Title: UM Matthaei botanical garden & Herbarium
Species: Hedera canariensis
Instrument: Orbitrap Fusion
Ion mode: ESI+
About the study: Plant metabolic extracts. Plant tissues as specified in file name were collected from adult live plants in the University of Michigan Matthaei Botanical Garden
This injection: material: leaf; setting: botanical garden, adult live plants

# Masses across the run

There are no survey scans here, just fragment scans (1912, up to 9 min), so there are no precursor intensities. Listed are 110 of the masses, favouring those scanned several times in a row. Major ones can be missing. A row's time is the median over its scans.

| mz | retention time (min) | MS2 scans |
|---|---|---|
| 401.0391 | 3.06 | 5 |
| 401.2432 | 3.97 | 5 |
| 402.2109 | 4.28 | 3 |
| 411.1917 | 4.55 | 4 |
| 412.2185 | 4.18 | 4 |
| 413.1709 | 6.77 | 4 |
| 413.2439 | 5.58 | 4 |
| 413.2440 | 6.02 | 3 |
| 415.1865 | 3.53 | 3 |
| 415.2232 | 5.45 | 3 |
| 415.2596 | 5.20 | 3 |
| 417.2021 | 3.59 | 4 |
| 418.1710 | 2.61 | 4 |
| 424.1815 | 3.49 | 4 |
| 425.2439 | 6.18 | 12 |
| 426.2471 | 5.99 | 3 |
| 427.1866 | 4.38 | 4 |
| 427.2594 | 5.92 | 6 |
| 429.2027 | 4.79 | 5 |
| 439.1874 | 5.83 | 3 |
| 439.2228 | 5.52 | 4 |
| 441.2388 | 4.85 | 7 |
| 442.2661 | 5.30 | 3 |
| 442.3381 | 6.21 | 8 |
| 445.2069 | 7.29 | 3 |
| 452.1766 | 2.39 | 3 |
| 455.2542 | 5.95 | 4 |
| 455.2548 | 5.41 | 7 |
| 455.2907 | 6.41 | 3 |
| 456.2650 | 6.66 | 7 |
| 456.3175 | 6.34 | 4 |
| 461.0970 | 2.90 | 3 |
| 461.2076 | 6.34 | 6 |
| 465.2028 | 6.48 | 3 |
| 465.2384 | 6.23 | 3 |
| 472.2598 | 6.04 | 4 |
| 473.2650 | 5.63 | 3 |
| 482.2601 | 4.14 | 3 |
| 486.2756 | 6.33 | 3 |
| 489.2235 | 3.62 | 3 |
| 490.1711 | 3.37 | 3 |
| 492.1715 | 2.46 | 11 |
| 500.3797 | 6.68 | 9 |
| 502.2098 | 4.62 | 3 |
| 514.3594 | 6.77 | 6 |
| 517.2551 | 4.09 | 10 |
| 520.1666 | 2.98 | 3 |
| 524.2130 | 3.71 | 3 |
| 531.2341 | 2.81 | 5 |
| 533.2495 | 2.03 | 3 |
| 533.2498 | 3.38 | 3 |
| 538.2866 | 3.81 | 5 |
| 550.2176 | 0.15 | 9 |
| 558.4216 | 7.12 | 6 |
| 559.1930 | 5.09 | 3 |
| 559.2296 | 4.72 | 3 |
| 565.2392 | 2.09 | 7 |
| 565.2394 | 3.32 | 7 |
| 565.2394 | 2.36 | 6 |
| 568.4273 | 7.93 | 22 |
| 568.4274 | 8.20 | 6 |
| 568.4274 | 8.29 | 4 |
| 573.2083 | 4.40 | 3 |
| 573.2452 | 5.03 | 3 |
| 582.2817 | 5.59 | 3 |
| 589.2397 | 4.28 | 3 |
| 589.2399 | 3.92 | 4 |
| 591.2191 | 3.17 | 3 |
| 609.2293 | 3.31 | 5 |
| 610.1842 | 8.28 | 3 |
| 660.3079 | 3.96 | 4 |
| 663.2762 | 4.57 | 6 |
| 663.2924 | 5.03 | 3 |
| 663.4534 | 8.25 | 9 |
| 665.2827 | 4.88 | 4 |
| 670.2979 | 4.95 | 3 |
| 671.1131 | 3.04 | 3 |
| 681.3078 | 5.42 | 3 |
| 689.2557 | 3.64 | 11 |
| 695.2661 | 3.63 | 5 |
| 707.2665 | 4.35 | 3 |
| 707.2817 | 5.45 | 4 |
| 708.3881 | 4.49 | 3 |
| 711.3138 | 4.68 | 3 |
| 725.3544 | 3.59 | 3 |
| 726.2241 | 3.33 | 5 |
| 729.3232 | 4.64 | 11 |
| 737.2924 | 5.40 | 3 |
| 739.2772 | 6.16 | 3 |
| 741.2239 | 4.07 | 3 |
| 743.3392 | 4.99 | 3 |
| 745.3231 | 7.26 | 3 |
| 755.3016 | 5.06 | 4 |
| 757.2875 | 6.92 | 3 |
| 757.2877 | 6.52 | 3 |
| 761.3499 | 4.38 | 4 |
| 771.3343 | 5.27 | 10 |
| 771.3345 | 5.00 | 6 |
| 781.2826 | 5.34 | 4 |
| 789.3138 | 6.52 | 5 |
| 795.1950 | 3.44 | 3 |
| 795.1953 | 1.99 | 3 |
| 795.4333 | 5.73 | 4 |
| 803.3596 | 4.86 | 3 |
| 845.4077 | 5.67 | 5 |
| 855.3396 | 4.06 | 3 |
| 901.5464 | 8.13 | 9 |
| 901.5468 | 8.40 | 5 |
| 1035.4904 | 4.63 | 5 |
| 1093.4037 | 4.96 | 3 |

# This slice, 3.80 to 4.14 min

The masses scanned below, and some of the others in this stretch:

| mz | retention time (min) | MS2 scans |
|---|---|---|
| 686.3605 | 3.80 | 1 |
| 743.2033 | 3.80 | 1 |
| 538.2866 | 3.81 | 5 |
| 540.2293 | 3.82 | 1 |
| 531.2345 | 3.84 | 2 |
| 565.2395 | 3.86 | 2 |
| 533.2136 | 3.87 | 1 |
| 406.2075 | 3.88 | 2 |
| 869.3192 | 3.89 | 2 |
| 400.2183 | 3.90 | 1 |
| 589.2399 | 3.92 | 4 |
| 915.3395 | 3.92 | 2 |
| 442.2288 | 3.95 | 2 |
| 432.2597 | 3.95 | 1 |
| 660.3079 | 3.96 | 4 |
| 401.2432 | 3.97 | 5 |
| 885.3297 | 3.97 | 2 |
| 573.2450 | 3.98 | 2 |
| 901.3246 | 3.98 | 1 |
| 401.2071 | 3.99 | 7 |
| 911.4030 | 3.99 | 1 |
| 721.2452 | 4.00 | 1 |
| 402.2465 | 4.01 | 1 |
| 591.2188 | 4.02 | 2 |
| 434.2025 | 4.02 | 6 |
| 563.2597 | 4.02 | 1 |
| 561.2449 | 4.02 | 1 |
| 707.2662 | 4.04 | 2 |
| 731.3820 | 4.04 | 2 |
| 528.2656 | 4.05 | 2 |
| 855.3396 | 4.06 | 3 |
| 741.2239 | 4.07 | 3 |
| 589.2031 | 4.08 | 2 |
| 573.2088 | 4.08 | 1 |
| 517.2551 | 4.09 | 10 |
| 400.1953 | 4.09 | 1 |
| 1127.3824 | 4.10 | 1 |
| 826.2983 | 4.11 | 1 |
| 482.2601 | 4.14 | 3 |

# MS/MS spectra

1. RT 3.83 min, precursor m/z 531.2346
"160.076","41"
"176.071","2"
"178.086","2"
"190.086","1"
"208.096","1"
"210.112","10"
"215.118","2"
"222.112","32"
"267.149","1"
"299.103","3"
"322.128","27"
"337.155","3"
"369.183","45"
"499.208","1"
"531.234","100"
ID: Likely formula C27H34N2O9 ([M+H]+, ion C27H35N2O9+).
Peak assignments:
- 531.234: precursor
- 337.155: C20H21N2O3+
- 322.128: C16H20NO6+
- 299.103: C16H15N2O4+
- 222.112: C12H16NO3+
- 215.118: C13H15N2O+
- 210.112: C11H16NO3+
- 160.076: C10H10NO+
Structure candidates for C27H34N2O9 [M+H]+, most likely first:
- COC(=O)C1=COC(C)C2CN3CCc4c([nH]c5cccc(OC6OC(CO)C(O)C(O)C6O)c45)C3CC12, p=0.07
- Glabratine, C=CC(CO)C1CC2c3[nH]c4cccc(OC5OC(CO)C(O)C(O)C5O)c4c3CCN2C=C1C(=O)OC, p=0.05
- COC(=O)C1=COC(C)C2CN3CCc4c([nH]c5ccc(OC6OC(CO)C(O)C(O)C6O)cc45)C3CC12 (in silico), p=0.03
- other, p=0.85

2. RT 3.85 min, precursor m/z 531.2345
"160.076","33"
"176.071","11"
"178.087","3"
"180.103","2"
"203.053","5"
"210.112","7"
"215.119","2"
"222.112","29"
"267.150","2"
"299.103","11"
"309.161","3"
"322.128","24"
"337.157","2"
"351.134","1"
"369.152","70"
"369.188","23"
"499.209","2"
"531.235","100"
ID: Likely formula C27H34N2O9 ([M+H]+, ion C27H35N2O9+).
Peak assignments:
- 531.235: precursor
- 322.128: C16H20NO6+
- 299.103: C16H15N2O4+
- 222.112: C12H16NO3+
- 210.112: C11H16NO3+
- 176.071: C10H10NO2+
- 160.076: C10H10NO+
Structure candidates for C27H34N2O9 [M+H]+, most likely first:
- COC(=O)C1=COC(C)C2CN3CCc4c([nH]c5cccc(OC6OC(CO)C(O)C(O)C6O)c45)C3CC12, p=0.07
- Glabratine, C=CC(CO)C1CC2c3[nH]c4cccc(OC5OC(CO)C(O)C(O)C5O)c4c3CCN2C=C1C(=O)OC, p=0.05
- COC(=O)C1=COC(C)C2CN3CCc4c([nH]c5ccc(OC6OC(CO)C(O)C(O)C6O)cc45)C3CC12 (in silico), p=0.03
- other, p=0.85

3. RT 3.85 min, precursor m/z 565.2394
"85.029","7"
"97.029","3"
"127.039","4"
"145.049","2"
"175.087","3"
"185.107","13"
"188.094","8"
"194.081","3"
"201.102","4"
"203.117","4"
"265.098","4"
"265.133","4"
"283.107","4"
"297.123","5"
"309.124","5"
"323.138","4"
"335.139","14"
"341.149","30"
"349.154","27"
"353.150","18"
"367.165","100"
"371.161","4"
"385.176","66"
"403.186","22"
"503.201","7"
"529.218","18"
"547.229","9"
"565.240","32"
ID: Likely formula C27H36N2O11 ([M+H]+, ion C27H37N2O11+).
Peak assignments:
- 565.240: precursor
- 547.229: C27H35N2O10+ loss of H2O
- 529.218: C27H33N2O9+ loss of 2 H2O
- 403.186: C21H27N2O6+
- 385.176: C21H25N2O5+
- 371.161: C20H23N2O5+
- 367.165: C21H23N2O4+
- 353.150: C20H21N2O4+
- 341.149: C19H21N2O4+
- 309.124: C18H17N2O3+
- 297.123: C17H17N2O3+
- 265.133: C17H17N2O+
- 185.107: C12H13N2+
- 85.029: C4H5O2+

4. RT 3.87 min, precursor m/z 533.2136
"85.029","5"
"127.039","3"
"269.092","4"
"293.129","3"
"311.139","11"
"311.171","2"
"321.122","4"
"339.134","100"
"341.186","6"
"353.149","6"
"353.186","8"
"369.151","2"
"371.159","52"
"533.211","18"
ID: Likely formula C26H32N2O10 ([M+H]+, ion C26H33N2O10+).
Peak assignments:
- 533.211: precursor
- 371.159: C20H23N2O5+
- 353.186: C21H25N2O3+
- 341.186: C20H25N2O3+
- 339.134: C19H19N2O4+
- 311.139: C18H19N2O3+
- 269.092: C15H13N2O3+
- 85.029: C4H5O2+

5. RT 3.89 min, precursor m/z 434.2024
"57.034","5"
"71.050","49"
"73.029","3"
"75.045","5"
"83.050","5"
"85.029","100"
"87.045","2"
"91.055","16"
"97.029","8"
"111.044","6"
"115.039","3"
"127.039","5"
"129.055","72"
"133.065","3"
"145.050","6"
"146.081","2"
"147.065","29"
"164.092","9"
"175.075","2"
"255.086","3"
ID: Likely formula C19H28O10 ([M+NH4]+, ion C19H32NO10+). Likely class: Organooxygen compounds.
Peak assignments:
- 164.092: C6H14NO4+
- 147.065: C6H11O4+
- 145.050: C6H9O4+
- 129.055: C6H9O3+
- 127.039: C6H7O3+
- 111.044: C6H7O2+
- 97.029: C5H5O2+
- 91.055: C7H7+
- 85.029: C4H5O2+
- 83.050: C5H7O+
- 75.045: C3H7O2+
- 71.050: C4H7O+
- 57.034: C3H5O+
Structure candidates for C19H28O10 [M+NH4]+, most likely first:
- hydrangeifolin I, CC1OC(OCC2OC(OCc3ccccc3)C(O)C(O)C2O)C(O)C(O)C1O, p=0.15
- CC1OC(OC2C(OCc3ccccc3)OC(CO)C(O)C2O)C(O)C(O)C1O, p=0.12
- other, p=0.73

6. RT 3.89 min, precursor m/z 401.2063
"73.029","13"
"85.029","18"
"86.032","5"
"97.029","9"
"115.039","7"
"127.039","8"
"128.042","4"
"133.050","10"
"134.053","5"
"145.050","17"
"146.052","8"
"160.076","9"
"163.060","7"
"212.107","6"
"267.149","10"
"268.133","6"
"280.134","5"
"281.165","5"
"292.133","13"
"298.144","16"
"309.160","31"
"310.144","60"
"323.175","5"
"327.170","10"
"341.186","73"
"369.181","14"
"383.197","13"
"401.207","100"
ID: Likely formula C22H28N2O5 ([M+H]+, ion C22H29N2O5+). A better scan would help confirm this.
Peak assignments:
- 401.207: precursor
- 383.197: C22H27N2O4+ loss of H2O
- 369.181: C21H25N2O4+ loss of CH4O
- 341.186: C20H25N2O3+ loss of C2H4O2
- 327.170: C19H23N2O3+ loss of C3H6O2
- 323.175: C20H23N2O2+ loss of C2H6O3
- 310.144: C19H20NO3+ loss of C3H9NO2
- 309.160: C19H21N2O2+ loss of C3H8O3
- 298.144: C18H20NO3+
- 292.133: C19H18NO2+
- 281.165: C18H21N2O+
- 280.134: C18H18NO2+
- 268.133: C17H18NO2+
- 267.149: C17H19N2O+
- 212.107: C14H14NO+
- 163.060: C6H11O5+
- 160.076: C10H10NO+
- 145.050: C6H9O4+
- 133.050: C5H9O4+
- 127.039: C6H7O3+
- 115.039: C5H7O3+
- 97.029: C5H5O2+
- 85.029: C4H5O2+
- 73.029: C3H5O2+

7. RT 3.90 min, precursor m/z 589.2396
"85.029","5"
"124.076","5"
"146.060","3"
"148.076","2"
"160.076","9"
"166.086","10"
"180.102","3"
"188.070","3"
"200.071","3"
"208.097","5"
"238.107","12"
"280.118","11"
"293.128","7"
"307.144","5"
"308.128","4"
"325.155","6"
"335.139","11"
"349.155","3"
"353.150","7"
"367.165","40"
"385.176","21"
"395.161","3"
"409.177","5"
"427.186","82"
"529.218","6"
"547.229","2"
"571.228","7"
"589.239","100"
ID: Likely formula C29H36N2O11 ([M+H]+, ion C29H37N2O11+).
Peak assignments:
- 589.239: precursor
- 571.228: C29H35N2O10+ loss of H2O
- 529.218: C27H33N2O9+ loss of C2H4O2
- 427.186: C23H27N2O6+
- 409.177: C23H25N2O5+
- 385.176: C21H25N2O5+
- 367.165: C21H23N2O4+
- 353.150: C20H21N2O4+
- 335.139: C20H19N2O3+
- 325.155: C19H21N2O3+
- 308.128: C19H18NO3+
- 307.144: C19H19N2O2+
- 293.128: C18H17N2O2+
- 280.118: C14H18NO5+
- 238.107: C12H16NO4+
- 208.097: C11H14NO3+
- 166.086: C9H12NO2+
- 160.076: C10H10NO+
- 124.076: C7H10NO+
- 85.029: C4H5O2+

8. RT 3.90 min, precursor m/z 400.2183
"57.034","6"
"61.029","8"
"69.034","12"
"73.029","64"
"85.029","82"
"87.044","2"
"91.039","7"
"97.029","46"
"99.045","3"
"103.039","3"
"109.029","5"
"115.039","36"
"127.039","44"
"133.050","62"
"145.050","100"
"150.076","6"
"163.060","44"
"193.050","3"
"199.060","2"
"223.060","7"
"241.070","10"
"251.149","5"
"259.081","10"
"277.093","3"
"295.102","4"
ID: Likely formula C16H30O10 ([M+NH4]+, ion C16H34NO10+). Likely class: Fatty Acyls.
Peak assignments:
- 251.149: C11H23O6+
- 163.060: C6H11O5+
- 150.076: C5H12NO4+
- 145.050: C6H9O4+
- 133.050: C5H9O4+
- 127.039: C6H7O3+
- 115.039: C5H7O3+
- 109.029: C6H5O2+
- 97.029: C5H5O2+
- 91.039: C3H7O3+
- 85.029: C4H5O2+
- 73.029: C3H5O2+
- 69.034: C4H5O+
- 61.029: C2H5O2+
- 57.034: C3H5O+
Structure candidates for C16H30O10 [M+NH4]+, most likely first:
- CC(C)CCOC1OC(COC2OCC(O)C(O)C2O)C(O)C(O)C1O, p=0.10
- CCCCCOC1OC(COC2OCC(O)C(O)C2O)C(O)C(O)C1O (in silico), p=0.08
- other, p=0.82

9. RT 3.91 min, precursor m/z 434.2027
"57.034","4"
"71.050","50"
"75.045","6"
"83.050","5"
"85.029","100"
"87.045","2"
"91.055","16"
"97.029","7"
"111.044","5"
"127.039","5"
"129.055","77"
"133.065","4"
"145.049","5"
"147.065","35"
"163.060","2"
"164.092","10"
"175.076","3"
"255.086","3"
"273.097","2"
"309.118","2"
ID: Likely formula C19H28O10 ([M+NH4]+, ion C19H32NO10+). Likely class: Organooxygen compounds.
Peak assignments:
- 164.092: C6H14NO4+
- 147.065: C6H11O4+
- 145.049: C6H9O4+
- 133.065: C9H9O+
- 129.055: C6H9O3+
- 127.039: C6H7O3+
- 111.044: C6H7O2+
- 97.029: C5H5O2+
- 91.055: C7H7+
- 85.029: C4H5O2+
- 83.050: C5H7O+
- 75.045: C3H7O2+
- 71.050: C4H7O+
- 57.034: C3H5O+
Structure candidates for C19H28O10 [M+NH4]+, most likely first:
- hydrangeifolin I, CC1OC(OCC2OC(OCc3ccccc3)C(O)C(O)C2O)C(O)C(O)C1O, p=0.15
- CC1OC(OC2C(OCc3ccccc3)OC(CO)C(O)C2O)C(O)C(O)C1O, p=0.12
- other, p=0.73

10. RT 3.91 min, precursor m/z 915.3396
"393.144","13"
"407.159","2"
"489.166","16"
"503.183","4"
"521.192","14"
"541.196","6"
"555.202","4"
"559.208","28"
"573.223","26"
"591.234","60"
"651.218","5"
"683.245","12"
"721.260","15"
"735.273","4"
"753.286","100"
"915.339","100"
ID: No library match. No formula scored well. Losses from the precursor: C6H10O5 to 753.286, C12H20O10 to 591.234.

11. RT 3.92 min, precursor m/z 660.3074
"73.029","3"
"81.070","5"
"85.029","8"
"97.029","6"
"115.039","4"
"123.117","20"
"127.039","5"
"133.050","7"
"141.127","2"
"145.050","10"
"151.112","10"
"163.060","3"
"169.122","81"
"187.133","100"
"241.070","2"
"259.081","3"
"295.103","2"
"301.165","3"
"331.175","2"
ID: Likely formula C27H46O17 ([M+NH4]+, ion C27H50NO17+).
Peak assignments:
- 187.133: C10H19O3+
- 169.122: C10H17O2+
- 151.112: C10H15O+
- 145.050: C6H9O4+
- 133.050: C5H9O4+
- 127.039: C6H7O3+
- 123.117: C9H15+
- 97.029: C5H5O2+
- 85.029: C4H5O2+
- 81.070: C6H9+

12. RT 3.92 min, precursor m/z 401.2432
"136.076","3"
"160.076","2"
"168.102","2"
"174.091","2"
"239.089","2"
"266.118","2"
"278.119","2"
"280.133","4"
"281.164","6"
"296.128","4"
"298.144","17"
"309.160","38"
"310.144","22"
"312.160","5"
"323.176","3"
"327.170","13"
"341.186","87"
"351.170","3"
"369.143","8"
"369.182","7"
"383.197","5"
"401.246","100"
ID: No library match. Ranked ion formulas (unconfirmed): C23H33N2O4+, score 0.12.

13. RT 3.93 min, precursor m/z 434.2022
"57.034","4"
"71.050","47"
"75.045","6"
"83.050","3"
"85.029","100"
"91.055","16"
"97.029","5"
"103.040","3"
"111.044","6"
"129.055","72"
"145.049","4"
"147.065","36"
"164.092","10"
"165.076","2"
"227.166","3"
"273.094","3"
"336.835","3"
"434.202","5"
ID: Likely formula C19H28O10 ([M+NH4]+, ion C19H32NO10+). Likely class: Organooxygen compounds.
Peak assignments:
- 434.202: precursor
- 164.092: C6H14NO4+
- 147.065: C6H11O4+
- 145.049: C6H9O4+
- 129.055: C6H9O3+
- 111.044: C6H7O2+
- 97.029: C5H5O2+
- 91.055: C7H7+
- 85.029: C4H5O2+
- 75.045: C3H7O2+
- 71.050: C4H7O+
Structure candidates for C19H28O10 [M+NH4]+, most likely first:
- hydrangeifolin I, CC1OC(OCC2OC(OCc3ccccc3)C(O)C(O)C2O)C(O)C(O)C1O, p=0.15
- CC1OC(OC2C(OCc3ccccc3)OC(CO)C(O)C2O)C(O)C(O)C1O, p=0.12
- other, p=0.73

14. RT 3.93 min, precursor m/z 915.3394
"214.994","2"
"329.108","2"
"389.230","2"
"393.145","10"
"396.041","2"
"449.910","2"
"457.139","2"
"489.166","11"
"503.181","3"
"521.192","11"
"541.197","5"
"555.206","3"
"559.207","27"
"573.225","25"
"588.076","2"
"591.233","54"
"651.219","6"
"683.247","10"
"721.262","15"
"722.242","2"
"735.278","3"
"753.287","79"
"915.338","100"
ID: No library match. No formula scored well. Losses from the precursor: C6H10O5 to 753.287, C12H20O10 to 591.233.

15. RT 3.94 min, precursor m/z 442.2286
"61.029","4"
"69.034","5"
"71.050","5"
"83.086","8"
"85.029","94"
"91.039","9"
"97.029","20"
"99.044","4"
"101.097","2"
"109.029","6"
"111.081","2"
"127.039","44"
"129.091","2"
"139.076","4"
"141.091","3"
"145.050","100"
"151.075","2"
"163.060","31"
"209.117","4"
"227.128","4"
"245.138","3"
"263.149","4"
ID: Likely formula C18H32O11 ([M+NH4]+, ion C18H36NO11+). Likely class: Fatty Acyls.
Peak assignments:
- 163.060: C6H11O5+
- 145.050: C6H9O4+
- 127.039: C6H7O3+
- 109.029: C6H5O2+
- 97.029: C5H5O2+
- 91.039: C3H7O3+
- 85.029: C4H5O2+
- 83.086: C6H11+
- 71.050: C4H7O+
- 69.034: C4H5O+

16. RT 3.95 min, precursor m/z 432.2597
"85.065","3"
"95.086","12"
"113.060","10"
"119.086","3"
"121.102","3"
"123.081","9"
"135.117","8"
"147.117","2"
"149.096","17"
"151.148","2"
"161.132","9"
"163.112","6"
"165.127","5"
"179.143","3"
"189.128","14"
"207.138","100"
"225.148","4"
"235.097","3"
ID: Likely formula C21H34O8 ([M+NH4]+, ion C21H38NO8+).
Peak assignments:
- 207.138: C13H19O2+
- 189.128: C13H17O+
- 165.127: C11H17O+
- 163.112: C11H15O+
- 161.132: C12H17+
- 149.096: C10H13O+
- 135.117: C10H15+
- 123.081: C8H11O+
- 113.060: C6H9O2+
- 95.086: C7H11+

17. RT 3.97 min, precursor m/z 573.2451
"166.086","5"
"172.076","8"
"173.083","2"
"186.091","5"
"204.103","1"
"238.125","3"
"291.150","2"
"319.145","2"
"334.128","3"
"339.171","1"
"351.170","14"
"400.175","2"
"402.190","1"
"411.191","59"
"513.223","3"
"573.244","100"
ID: Likely formula C29H36N2O10 ([M+H]+, ion C29H37N2O10+).
Peak assignments:
- 573.244: precursor
- 513.223: C27H33N2O8+ loss of C2H4O2
- 411.191: C23H27N2O5+
- 351.170: C21H23N2O3+
- 319.145: C20H19N2O2+
- 186.091: C12H12NO+
- 172.076: C11H10NO+
- 166.086: C9H12NO2+

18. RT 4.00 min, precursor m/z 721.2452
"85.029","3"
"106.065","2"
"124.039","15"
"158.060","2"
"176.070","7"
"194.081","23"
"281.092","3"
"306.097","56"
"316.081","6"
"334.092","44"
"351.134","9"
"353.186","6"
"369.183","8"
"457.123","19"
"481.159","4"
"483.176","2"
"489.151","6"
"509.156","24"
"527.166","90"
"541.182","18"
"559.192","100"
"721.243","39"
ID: Ion formula probably C33H41N2O16+. This ion alone may not settle the call.
Peak assignments:
- 721.243: precursor
- 559.192: C27H31N2O11+
- 541.182: C27H29N2O10+
- 527.166: C26H27N2O10+
- 509.156: C26H25N2O9+
- 489.151: C23H25N2O10+
- 457.123: C19H23NO12+•
- 353.186: C21H25N2O3+
- 351.134: C20H19N2O4+
- 334.092: C16H16NO7+
- 316.081: C16H14NO6+
- 306.097: C15H16NO6+
- 194.081: C10H12NO3+
- 176.070: C10H10NO2+
- 124.039: C6H6NO2+

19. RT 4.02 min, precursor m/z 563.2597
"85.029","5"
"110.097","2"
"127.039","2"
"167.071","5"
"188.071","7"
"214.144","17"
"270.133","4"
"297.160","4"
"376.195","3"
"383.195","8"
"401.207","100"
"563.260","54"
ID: Likely formula C28H38N2O10 ([M+H]+, ion C28H39N2O10+). Likely class: Corynanthean-type alkaloids.
Peak assignments:
- 563.260: precursor
- 401.207: C22H29N2O5+
- 214.144: C11H20NO3+
- 188.071: C11H10NO2+
- 167.071: C9H11O3+
- 85.029: C4H5O2+

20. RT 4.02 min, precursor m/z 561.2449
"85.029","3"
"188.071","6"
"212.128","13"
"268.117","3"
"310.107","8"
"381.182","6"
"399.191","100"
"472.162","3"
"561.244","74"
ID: Ion formula probably C28H37N2O10+.
Peak assignments:
- 561.244: precursor
- 399.191: C22H27N2O5+
- 381.182: C22H25N2O4+
- 310.107: C18H16NO4+
- 212.128: C11H18NO3+
- 188.071: C11H10NO2+

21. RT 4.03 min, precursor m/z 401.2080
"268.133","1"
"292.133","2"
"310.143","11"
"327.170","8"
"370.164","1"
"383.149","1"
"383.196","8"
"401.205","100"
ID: Likely formula C22H28N2O5 ([M+H]+, ion C22H29N2O5+).
Peak assignments:
- 401.205: precursor
- 327.170: C19H23N2O3+ loss of C3H6O2
- 310.143: C19H20NO3+ loss of C3H9NO2
- 292.133: C19H18NO2+
- 268.133: C17H18NO2+

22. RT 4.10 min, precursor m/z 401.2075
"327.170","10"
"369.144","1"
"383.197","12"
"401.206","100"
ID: Likely formula C22H28N2O5 ([M+H]+, ion C22H29N2O5+).
Peak assignments:
- 401.206: precursor
- 383.197: C22H27N2O4+ loss of H2O
- 327.170: C19H23N2O3+ loss of C3H6O2

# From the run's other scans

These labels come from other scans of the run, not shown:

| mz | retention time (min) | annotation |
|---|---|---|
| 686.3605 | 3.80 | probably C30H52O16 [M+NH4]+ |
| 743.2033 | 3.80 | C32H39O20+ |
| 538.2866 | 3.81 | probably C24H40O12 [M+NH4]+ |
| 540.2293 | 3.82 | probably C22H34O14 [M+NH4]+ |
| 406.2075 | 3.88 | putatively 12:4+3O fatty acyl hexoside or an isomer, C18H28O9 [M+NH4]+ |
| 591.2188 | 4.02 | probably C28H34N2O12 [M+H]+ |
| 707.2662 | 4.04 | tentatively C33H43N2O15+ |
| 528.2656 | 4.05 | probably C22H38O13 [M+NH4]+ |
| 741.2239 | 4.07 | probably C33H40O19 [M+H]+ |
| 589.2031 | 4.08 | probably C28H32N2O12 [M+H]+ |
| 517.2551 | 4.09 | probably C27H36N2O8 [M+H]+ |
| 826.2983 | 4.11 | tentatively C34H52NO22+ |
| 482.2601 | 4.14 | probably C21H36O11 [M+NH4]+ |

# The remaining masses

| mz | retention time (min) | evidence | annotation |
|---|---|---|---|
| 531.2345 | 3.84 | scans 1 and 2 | probably C27H34N2O9 [M+H]+ |
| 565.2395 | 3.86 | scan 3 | probably C27H36N2O11 [M+H]+ |
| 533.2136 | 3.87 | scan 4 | probably C26H32N2O10 [M+H]+ |
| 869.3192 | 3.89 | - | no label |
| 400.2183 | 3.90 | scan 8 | probably C16H30O10 [M+NH4]+ |
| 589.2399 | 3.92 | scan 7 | probably C29H36N2O11 [M+H]+ |
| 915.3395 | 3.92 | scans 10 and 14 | no label |
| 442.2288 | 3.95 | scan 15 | probably C18H32O11 [M+NH4]+ |
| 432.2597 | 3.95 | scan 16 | probably C21H34O8 [M+NH4]+ |
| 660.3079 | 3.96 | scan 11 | probably C27H46O17 [M+NH4]+ |
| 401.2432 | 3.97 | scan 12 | no label |
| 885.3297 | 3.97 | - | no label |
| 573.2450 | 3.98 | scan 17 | probably C29H36N2O10 [M+H]+ |
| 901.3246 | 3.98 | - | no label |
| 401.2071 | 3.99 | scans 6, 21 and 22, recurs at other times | probably C22H28N2O5 [M+H]+ (perhaps background, or a peak's tail) |
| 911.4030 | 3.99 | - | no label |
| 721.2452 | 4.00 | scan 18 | tentatively C33H41N2O16+ |
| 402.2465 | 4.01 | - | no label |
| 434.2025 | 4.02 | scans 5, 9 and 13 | probably C19H28O10 [M+NH4]+ |
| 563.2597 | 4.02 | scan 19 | probably C28H38N2O10 [M+H]+ |
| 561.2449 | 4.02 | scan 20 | tentatively C28H37N2O10+ |
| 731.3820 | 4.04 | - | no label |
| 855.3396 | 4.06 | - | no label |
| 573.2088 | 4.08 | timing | probably [M+H-H2O]+ of the molecule that gives 591.2188 (C28H34N2O12) |
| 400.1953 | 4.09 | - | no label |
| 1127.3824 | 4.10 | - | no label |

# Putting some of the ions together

- At 4.02 min, 2 masses probably come from one molecule, C28H34N2O12: 591.2188 [M+H]+ and 573.2088 [M+H-H2O]+.